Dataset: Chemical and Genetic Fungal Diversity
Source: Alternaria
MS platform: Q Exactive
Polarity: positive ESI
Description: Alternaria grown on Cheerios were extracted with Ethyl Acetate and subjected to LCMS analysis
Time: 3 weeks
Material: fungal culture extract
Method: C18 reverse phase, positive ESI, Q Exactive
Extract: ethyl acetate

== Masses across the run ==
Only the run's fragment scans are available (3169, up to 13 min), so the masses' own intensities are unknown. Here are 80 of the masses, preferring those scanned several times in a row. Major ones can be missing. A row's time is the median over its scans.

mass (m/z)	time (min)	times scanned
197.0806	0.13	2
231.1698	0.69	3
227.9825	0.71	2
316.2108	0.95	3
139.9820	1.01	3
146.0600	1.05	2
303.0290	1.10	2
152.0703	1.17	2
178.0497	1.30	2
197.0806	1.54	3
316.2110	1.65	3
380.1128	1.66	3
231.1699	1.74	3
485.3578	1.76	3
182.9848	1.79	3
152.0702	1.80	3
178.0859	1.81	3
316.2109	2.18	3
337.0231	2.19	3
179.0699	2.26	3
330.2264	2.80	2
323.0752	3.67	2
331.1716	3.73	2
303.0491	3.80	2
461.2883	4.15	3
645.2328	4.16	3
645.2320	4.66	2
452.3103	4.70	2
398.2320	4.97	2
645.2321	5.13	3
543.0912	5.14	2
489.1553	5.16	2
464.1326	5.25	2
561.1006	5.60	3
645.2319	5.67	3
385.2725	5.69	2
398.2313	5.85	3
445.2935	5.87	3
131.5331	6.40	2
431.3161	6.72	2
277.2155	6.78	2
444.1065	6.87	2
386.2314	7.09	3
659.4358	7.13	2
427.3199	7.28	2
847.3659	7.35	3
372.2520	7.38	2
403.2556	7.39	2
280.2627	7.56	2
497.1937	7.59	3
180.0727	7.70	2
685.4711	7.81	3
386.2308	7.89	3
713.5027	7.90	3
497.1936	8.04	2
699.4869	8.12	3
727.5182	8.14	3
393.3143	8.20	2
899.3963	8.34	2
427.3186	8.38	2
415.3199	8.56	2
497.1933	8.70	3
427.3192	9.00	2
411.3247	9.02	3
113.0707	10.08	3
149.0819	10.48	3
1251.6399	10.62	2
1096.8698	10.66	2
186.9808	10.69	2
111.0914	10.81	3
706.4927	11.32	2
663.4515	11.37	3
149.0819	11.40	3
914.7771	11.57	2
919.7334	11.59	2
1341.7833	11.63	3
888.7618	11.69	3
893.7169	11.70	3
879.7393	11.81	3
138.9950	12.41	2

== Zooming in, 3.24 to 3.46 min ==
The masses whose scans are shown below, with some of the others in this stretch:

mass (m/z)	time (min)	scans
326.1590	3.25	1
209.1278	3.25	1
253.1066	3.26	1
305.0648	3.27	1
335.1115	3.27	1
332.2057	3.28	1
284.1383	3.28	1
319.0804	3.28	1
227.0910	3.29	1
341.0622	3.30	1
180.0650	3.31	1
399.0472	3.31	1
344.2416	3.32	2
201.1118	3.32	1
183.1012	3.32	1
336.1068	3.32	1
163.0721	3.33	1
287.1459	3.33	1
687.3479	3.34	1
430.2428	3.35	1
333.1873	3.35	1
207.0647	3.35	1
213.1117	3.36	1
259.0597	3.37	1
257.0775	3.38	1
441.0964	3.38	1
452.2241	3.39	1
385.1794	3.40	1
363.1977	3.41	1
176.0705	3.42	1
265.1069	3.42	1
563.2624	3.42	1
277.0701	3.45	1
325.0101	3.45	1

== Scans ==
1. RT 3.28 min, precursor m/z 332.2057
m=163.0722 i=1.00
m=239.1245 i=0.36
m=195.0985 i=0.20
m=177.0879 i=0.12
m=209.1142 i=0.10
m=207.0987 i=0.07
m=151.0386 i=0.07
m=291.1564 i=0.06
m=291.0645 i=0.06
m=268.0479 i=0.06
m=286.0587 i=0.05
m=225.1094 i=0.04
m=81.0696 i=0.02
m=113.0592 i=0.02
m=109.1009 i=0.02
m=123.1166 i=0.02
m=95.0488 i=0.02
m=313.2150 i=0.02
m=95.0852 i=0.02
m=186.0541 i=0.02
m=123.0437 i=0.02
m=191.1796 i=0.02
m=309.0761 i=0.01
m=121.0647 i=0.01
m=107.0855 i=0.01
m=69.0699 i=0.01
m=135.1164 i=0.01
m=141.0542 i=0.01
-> Tentative composition C16H30NO6+. This scan alone may not settle the call. Much of the strong signal is not assigned to this ion.

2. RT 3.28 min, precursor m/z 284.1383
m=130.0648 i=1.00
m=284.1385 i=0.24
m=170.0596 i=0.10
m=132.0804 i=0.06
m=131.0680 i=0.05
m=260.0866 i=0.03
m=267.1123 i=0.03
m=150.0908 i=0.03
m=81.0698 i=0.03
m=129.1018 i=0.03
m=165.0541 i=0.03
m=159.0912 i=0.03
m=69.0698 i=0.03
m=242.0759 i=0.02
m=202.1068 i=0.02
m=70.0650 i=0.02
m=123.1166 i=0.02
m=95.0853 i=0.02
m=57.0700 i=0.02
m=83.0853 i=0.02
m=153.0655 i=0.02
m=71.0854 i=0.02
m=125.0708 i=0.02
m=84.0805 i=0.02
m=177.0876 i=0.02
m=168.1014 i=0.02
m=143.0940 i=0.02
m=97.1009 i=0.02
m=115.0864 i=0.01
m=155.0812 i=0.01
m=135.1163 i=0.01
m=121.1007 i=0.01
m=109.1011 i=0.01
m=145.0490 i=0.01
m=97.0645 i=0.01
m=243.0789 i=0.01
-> C16H17N3O2, [M+H]+: cyclo(L-Trp-L-Pro) or an isomer (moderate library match). O=C1NC(Cc2c[nH]c3ccccc23)C(=O)N2CCCC12.
Fragment ions:
- 115.0864: C5H11N2O+
- 125.0708: C6H9N2O+
- 130.0648: C9H8N+
- 132.0804: C9H10N+
- 153.0655: C7H9N2O2+
- 155.0812: C7H11N2O2+
- 159.0912: C10H11N2+
- 170.0596: C11H8NO+
- 284.1385: precursor

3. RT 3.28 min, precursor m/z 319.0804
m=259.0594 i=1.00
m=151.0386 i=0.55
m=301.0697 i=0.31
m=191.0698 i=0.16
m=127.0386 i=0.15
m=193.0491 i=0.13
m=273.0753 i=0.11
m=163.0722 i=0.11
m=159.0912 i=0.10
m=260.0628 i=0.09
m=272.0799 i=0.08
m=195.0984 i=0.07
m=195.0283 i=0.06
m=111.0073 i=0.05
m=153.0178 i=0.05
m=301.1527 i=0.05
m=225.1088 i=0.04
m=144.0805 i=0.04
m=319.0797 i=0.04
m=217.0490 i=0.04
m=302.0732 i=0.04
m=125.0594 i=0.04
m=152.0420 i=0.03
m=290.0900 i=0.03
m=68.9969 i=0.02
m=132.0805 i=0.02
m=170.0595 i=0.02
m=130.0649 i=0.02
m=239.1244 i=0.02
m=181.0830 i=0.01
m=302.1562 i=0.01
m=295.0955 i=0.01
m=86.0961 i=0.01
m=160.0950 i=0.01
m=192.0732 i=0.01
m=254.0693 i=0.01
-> The ion is C16H15O7+. Confidence 1.00.
Fragment ions:
- 111.0073: C5H3O3+
- 127.0386: C6H7O3+
- 151.0386: C8H7O3+
- 153.0178: C7H5O4+
- 191.0698: C11H11O3+
- 193.0491: C10H9O4+
- 195.0283: C9H7O5+
- 259.0594: C14H11O5+ (loss of C2H4O2)
- 273.0753: C15H13O5+ (loss of CH2O2)
- 301.0697: C16H13O6+ (loss of H2O)
- 319.0797: precursor

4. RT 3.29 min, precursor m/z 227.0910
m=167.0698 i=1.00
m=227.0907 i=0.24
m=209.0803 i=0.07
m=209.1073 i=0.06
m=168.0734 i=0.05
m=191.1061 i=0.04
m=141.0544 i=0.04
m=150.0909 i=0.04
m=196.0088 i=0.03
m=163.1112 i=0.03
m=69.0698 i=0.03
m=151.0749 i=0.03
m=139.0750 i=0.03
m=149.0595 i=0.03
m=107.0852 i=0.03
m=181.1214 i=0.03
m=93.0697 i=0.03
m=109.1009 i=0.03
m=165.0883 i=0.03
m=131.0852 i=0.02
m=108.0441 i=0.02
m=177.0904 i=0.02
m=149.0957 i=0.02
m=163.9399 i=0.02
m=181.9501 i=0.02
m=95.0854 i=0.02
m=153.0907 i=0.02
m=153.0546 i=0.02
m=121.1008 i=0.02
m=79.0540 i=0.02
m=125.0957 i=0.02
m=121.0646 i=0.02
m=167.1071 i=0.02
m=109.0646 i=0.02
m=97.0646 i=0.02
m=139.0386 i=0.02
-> Tentative composition C11H15O5+. Confidence 0.56.
Fragment ions:
- 167.0698: C9H11O3+ (loss of C2H4O2)
- 209.0803: C11H13O4+ (loss of H2O)
- 227.0907: precursor

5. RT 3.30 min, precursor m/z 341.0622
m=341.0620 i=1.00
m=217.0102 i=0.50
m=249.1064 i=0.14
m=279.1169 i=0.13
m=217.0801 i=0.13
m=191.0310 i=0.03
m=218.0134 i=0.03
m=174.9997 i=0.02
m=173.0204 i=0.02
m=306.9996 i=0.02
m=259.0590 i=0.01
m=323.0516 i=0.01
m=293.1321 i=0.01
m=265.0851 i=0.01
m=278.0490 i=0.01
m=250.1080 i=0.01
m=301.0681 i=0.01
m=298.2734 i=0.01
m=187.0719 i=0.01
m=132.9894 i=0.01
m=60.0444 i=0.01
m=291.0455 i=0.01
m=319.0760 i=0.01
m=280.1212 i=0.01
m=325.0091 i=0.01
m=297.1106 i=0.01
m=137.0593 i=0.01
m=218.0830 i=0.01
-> [M+Na]+ of C16H14O7, probably SEK-4b, Cc1cc(O)cc2c1C(=O)CC(O)(Cc1cc(O)cc(=O)o1)O2. Confidence 0.78.
Structure candidates for C16H14O7 [M+Na]+, most likely first:
- 0.78 SEK-4b, Cc1cc(O)cc2c1C(=O)CC(O)(Cc1cc(O)cc(=O)o1)O2
- 0.22 something else
Fragment ions:
- 191.0310: C8H8NaO4+
- 217.0102: C9H6NaO5+
- 341.0620: precursor

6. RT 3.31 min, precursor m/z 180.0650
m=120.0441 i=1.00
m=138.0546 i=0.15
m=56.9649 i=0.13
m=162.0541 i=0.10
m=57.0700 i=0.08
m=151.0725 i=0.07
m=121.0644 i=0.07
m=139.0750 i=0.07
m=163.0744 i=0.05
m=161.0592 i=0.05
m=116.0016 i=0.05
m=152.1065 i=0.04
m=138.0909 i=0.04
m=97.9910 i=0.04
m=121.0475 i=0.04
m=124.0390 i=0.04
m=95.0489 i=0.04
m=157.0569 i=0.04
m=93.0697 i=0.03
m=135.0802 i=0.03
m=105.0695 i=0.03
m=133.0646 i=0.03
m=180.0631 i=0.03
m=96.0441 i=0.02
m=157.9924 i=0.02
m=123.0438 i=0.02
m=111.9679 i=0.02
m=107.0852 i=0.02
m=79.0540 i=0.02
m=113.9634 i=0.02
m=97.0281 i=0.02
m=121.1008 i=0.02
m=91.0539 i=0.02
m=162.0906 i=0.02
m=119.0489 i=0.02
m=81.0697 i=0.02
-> C9H10NO3+; most likely C9H9NO3 as [M+H]+. No structure assigned. Confidence 0.98.
Structure candidates for C9H9NO3 [M+H]+, most likely first:
- 0.52 N-Acetylanthranilic acid, CC(=O)Nc1ccccc1C(=O)O
- 0.07 1-(3-hydroxy-3H-2,1-benzoxazol-1-yl)ethanone, CC(=O)N1OC(O)c2ccccc21
- 0.41 something else
Fragment ions:
- 120.0441: C7H6NO+ (loss of C2H4O2)
- 121.0644: C8H9O+ (loss of CHNO2)
- 124.0390: C6H6NO2+ (loss of C3H4O)
- 138.0546: C7H8NO2+ (loss of C2H2O)
- 162.0541: C9H8NO2+ (loss of H2O)
- 180.0631: precursor

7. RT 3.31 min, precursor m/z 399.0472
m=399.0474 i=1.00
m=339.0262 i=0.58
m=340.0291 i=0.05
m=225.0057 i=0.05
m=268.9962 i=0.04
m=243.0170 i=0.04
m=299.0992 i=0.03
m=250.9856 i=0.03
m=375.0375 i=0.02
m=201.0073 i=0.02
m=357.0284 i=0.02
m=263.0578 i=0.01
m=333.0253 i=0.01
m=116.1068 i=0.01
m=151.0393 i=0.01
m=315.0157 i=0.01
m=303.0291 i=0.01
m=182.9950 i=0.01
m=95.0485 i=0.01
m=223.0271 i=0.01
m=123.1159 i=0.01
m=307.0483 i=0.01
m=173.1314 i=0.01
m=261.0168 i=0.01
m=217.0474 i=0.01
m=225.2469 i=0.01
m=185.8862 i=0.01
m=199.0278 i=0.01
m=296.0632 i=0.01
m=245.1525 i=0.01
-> Tentative composition C15H18Cl2N2NaO5+. Another ion of the same compound would help confirm this. Confidence 0.70.
Fragment ions:
- 299.0992: C14H16N2NaO4+ (loss of CH2Cl2O)
- 339.0262: C13H14Cl2N2NaO3+ (loss of C2H4O2)
- 399.0474: precursor

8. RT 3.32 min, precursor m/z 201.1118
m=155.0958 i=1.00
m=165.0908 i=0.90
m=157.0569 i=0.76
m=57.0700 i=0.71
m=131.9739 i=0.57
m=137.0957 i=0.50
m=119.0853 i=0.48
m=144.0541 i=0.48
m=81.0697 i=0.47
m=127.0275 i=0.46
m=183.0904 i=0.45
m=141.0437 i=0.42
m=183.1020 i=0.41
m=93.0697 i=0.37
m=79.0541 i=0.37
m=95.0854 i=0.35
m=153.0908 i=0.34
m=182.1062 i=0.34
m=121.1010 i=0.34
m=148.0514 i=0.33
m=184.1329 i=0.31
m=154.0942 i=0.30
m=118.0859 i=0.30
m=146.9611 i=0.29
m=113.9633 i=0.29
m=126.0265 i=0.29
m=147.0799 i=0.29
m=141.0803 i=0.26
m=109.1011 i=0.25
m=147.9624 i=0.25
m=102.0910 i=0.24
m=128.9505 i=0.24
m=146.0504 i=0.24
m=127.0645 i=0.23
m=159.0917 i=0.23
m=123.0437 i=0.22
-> C10H17O4+; most likely C10H16O4 as [M+H]+. No structure assigned.

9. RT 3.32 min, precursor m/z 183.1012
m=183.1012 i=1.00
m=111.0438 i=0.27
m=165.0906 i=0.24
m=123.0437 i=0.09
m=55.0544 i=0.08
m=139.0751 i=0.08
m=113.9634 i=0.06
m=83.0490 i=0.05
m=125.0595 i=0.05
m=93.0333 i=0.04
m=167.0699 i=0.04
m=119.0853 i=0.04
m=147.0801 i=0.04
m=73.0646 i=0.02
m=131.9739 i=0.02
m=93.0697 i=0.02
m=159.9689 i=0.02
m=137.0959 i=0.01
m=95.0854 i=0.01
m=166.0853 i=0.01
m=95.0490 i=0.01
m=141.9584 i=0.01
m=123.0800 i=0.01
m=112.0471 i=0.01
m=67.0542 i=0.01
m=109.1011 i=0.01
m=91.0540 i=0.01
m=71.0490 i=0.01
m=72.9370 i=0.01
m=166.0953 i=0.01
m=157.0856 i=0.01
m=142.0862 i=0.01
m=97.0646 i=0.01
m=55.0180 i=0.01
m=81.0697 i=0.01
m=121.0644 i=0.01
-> The ion is C10H15O3+. Confidence 1.00.
Fragment ions:
- 55.0544: C4H7+
- 67.0542: C5H7+
- 73.0646: C4H9O+
- 83.0490: C5H7O+
- 93.0333: C6H5O+ (loss of C4H10O2)
- 93.0697: C7H9+ (loss of C3H6O3)
- 95.0490: C6H7O+ (loss of C4H8O2)
- 95.0854: C7H11+ (loss of C3H4O3)
- 109.1011: C8H13+ (loss of C2H2O3)
- 111.0438: C6H7O2+ (loss of C4H8O)
- 119.0853: C9H11+ (loss of CH2O2 + H2O)
- 123.0437: C7H7O2+ (loss of C3H8O)
- 123.0800: C8H11O+ (loss of C2H4O2)
- 125.0595: C7H9O2+ (loss of C3H6O)
- 137.0959: C9H13O+ (loss of CH2O2)
- 139.0751: C8H11O2+ (loss of C2H4O)
- 147.0801: C10H11O+ (loss of 2 H2O)
- 165.0906: C10H13O2+ (loss of H2O)
- 167.0699: C9H11O3+ (loss of CH4)
- 183.1012: precursor

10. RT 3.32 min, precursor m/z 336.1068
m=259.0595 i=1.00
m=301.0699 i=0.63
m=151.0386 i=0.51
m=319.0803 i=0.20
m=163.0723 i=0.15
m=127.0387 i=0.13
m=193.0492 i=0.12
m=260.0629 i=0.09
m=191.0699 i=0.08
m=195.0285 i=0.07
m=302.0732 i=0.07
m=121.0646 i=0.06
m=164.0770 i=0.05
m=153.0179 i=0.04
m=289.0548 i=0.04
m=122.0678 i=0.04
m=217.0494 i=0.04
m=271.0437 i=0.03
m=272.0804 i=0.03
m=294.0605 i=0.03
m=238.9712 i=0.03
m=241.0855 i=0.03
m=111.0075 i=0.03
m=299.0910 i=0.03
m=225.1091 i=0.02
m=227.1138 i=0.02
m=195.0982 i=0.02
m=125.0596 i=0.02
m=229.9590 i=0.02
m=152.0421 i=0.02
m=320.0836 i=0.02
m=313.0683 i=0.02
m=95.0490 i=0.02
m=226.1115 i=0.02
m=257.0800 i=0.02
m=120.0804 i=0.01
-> Appears at about the same time as scan 5, and the two masses fit one molecule, C16H14O7, as [M+Na]+ there and [M+NH4]+ here. [M+NH4]+ of C16H14O7; best candidate, uncertain: SEK-4b, Cc1cc(O)cc2c1C(=O)CC(O)(Cc1cc(O)cc(=O)o1)O2. Confidence 0.68. Likely class: Benzopyrans.
Structure candidates for C16H14O7 [M+NH4]+, most likely first:
- 0.68 SEK-4b, Cc1cc(O)cc2c1C(=O)CC(O)(Cc1cc(O)cc(=O)o1)O2
- 0.04 CC1(O)CC(=O)c2c(Cc3cc(O)cc(=O)o3)cc(O)cc2O1
- 0.28 something else
Fragment ions:
- 121.0646: C8H9O+
- 127.0387: C6H7O3+
- 151.0386: C8H7O3+
- 153.0179: C7H5O4+
- 191.0699: C11H11O3+
- 193.0492: C10H9O4+
- 195.0285: C9H7O5+
- 259.0595: C14H11O5+ (loss of C2H7NO2)
- 301.0699: C16H13O6+ (loss of H2O + NH3)
- 319.0803: C16H15O7+ (loss of NH3)

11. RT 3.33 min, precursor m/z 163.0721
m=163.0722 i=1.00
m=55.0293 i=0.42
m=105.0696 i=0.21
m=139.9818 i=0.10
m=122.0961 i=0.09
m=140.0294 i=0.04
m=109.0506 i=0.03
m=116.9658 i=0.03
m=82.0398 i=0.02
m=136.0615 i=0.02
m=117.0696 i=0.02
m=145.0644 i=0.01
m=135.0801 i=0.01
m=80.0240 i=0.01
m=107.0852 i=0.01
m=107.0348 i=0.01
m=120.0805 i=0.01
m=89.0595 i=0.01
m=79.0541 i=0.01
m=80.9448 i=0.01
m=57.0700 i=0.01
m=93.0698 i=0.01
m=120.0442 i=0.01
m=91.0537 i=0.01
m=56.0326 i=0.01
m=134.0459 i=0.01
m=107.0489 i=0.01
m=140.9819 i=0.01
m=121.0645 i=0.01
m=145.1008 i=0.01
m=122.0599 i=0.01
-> Fragments with one fitting formula: 109.0506 C4H5N4+, 82.0398 C3H4N3+, 55.0293 C2H3N2+.

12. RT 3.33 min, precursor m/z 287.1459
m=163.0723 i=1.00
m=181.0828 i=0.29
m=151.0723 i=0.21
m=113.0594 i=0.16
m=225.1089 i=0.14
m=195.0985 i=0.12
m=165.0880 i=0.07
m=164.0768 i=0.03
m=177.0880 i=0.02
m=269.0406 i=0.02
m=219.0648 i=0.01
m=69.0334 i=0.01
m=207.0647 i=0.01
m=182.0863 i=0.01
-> Unassigned.

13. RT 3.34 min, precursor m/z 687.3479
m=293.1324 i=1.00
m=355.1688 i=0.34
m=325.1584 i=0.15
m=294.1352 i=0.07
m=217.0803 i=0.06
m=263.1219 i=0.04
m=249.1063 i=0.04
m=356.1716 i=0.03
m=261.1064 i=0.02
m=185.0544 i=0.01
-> C24H48N12NaO10+; most likely C12H24N6O5 as [2M+Na]+. No structure assigned. Another ion of the same compound would help confirm this. Confidence 0.91.
Fragment ions:
- 217.0803: C7H10N6NaO+
- 263.1219: C9H16N6NaO2+

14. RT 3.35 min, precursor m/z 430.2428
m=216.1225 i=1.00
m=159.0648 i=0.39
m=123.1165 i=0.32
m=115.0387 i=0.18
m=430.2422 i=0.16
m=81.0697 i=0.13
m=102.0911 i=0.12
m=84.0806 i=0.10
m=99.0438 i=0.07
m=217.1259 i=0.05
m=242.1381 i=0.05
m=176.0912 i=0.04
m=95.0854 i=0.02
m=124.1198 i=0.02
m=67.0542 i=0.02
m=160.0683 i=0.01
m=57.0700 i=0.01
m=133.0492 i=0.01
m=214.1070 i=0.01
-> [M+H]+ of C21H35NO8, probably COC(=O)CCC(=O)OCCN1C(C)(C)CC(OC(=O)CCC(=O)OC)CC1(C)C. Confidence 0.78.
Structure candidates for C21H35NO8 [M+H]+, most likely first:
- 0.78 COC(=O)CCC(=O)OCCN1C(C)(C)CC(OC(=O)CCC(=O)OC)CC1(C)C
- 0.22 something else
Fragment ions:
- 81.0697: C6H9+
- 84.0806: C5H10N+ tetrahydropyridinium (piperidine type)
- 99.0438: C5H7O2+
- 102.0911: C5H12NO+
- 115.0387: C5H7O3+ (piece *C(=O)CCC(=O)OC)
- 123.1165: C9H15+
- 159.0648: C7H11O4+ (piece *CCOC(=O)CCC(=O)OC)
- 176.0912: C7H14NO4+
- 216.1225: C10H18NO4+
- 242.1381: C12H20NO4+
- 430.2422: precursor

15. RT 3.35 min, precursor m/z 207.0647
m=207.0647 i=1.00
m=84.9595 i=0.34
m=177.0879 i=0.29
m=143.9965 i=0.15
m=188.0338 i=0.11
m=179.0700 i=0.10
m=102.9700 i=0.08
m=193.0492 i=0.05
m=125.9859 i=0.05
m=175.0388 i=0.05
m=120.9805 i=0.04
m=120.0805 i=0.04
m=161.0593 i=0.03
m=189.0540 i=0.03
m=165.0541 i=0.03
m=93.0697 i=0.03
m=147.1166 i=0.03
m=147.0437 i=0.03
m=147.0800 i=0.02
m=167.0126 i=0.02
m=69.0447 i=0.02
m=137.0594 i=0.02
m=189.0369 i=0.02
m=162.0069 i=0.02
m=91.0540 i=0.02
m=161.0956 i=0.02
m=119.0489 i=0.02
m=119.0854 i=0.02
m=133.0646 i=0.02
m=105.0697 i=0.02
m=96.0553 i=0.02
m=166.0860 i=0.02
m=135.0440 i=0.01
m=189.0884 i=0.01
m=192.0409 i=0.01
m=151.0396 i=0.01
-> Mass differences fit CO to 179.0700, CH4O to 175.0388. Fragments with one fitting formula: 119.0854 C9H11+, 105.0697 C8H9+, 96.0553 C4H6N3+, 93.0697 C7H9+, 91.0540 C7H7+, 69.0447 C3H5N2+.

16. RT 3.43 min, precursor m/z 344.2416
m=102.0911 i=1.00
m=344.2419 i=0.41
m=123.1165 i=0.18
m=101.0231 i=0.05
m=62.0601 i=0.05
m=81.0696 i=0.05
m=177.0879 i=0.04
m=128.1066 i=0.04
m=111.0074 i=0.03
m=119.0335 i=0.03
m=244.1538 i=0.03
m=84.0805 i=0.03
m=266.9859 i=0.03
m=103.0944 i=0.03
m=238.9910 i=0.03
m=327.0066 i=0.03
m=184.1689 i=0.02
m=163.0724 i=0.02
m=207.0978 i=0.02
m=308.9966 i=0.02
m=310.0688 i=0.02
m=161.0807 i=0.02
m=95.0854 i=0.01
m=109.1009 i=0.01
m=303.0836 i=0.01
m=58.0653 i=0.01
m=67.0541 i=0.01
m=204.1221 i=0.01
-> C18H34NO5+; most likely C18H33NO5 as [M+H]+. No structure assigned. Confidence 0.97.
Structure candidates for C18H33NO5 [M+H]+, most likely first:
- 0.07 CCCOC(=O)CCC(=O)OC1CC(C)(C)N(CCO)C(C)(C)C1 (in silico)
- 0.04 CC(C)OC(=O)CCC(=O)OC1CC(C)(C)N(CCO)C(C)(C)C1 (in silico)
- 0.89 something else
Fragment ions:
- 62.0601: C2H8NO+
- 81.0696: C6H9+
- 101.0231: C4H5O3+
- 102.0911: C5H12NO+
- 123.1165: C9H15+
- 128.1066: C7H14NO+
- 344.2419: precursor

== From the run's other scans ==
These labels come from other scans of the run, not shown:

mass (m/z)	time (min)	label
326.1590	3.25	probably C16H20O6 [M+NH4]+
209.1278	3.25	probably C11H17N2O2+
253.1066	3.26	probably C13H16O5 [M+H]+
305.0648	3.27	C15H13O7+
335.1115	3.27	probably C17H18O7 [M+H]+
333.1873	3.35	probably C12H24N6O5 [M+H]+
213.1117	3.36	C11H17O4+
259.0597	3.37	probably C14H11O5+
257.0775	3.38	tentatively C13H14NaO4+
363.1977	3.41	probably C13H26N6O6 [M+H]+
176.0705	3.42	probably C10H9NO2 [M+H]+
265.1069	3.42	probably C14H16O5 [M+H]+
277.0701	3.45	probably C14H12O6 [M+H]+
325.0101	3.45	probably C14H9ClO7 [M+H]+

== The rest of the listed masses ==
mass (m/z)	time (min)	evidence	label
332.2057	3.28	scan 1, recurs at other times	tentatively C16H30NO6+ (the spectrum may be mixed) (perhaps background, or a peak's tail)
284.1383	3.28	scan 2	tentatively cyclo(L-Trp-L-Pro) or an isomer, C16H17N3O2 [M+H]+
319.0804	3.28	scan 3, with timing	probably [M+H]+ of the molecule that gives 341.0622 (likely SEK-4b)
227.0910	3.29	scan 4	tentatively C11H15O5+
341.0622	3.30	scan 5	likely SEK-4b, C16H14O7 [M+Na]+
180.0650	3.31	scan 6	probably C9H9NO3 [M+H]+
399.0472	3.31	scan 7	tentatively C15H18Cl2N2NaO5+
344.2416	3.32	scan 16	probably C18H33NO5 [M+H]+
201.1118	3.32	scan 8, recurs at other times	probably C10H16O4 [M+H]+ (perhaps background, or a peak's tail)
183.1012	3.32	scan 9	C10H15O3+
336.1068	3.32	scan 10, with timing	probably [M+NH4]+ of the molecule that gives 341.0622 (likely SEK-4b)
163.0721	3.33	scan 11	unknown
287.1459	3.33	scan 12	unknown
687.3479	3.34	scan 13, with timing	probably [2M+Na]+ of the molecule that gives 333.1873 (C12H24N6O5)
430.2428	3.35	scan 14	likely COC(=O)CCC(=O)OCCN1C(C)(C)CC(OC(=O)CCC(=O)OC)CC1(C)C, C21H35NO8 [M+H]+, usually a lab contaminant
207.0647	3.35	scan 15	unknown
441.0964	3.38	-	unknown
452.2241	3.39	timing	probably [M+Na]+ of the molecule that gives 430.2428 (C21H35NO8), usually a lab contaminant
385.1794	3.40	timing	probably [M+Na]+ of the molecule that gives 363.1977 (C13H26N6O6)
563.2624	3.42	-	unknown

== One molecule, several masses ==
- At 3.30 min, 3 masses probably come from one molecule, likely SEK-4b (C16H14O7): 341.0622 [M+Na]+, 319.0804 [M+H]+ and 336.1068 [M+NH4]+.
- At 3.35 min, 2 masses probably come from one molecule, likely COC(=O)CCC(=O)OCCN1C(C)(C)CC(OC(=O)CCC(=O)OC)CC1(C)C (C21H35NO8), usually a lab contaminant: 430.2428 [M+H]+ and 452.2241 [M+Na]+.
- At 3.35 min, 2 masses probably come from one molecule, C12H24N6O5: 333.1873 [M+H]+ and 687.3479 [2M+Na]+.
- At 3.41 min, 2 masses probably come from one molecule, C13H26N6O6: 363.1977 [M+H]+ and 385.1794 [M+Na]+.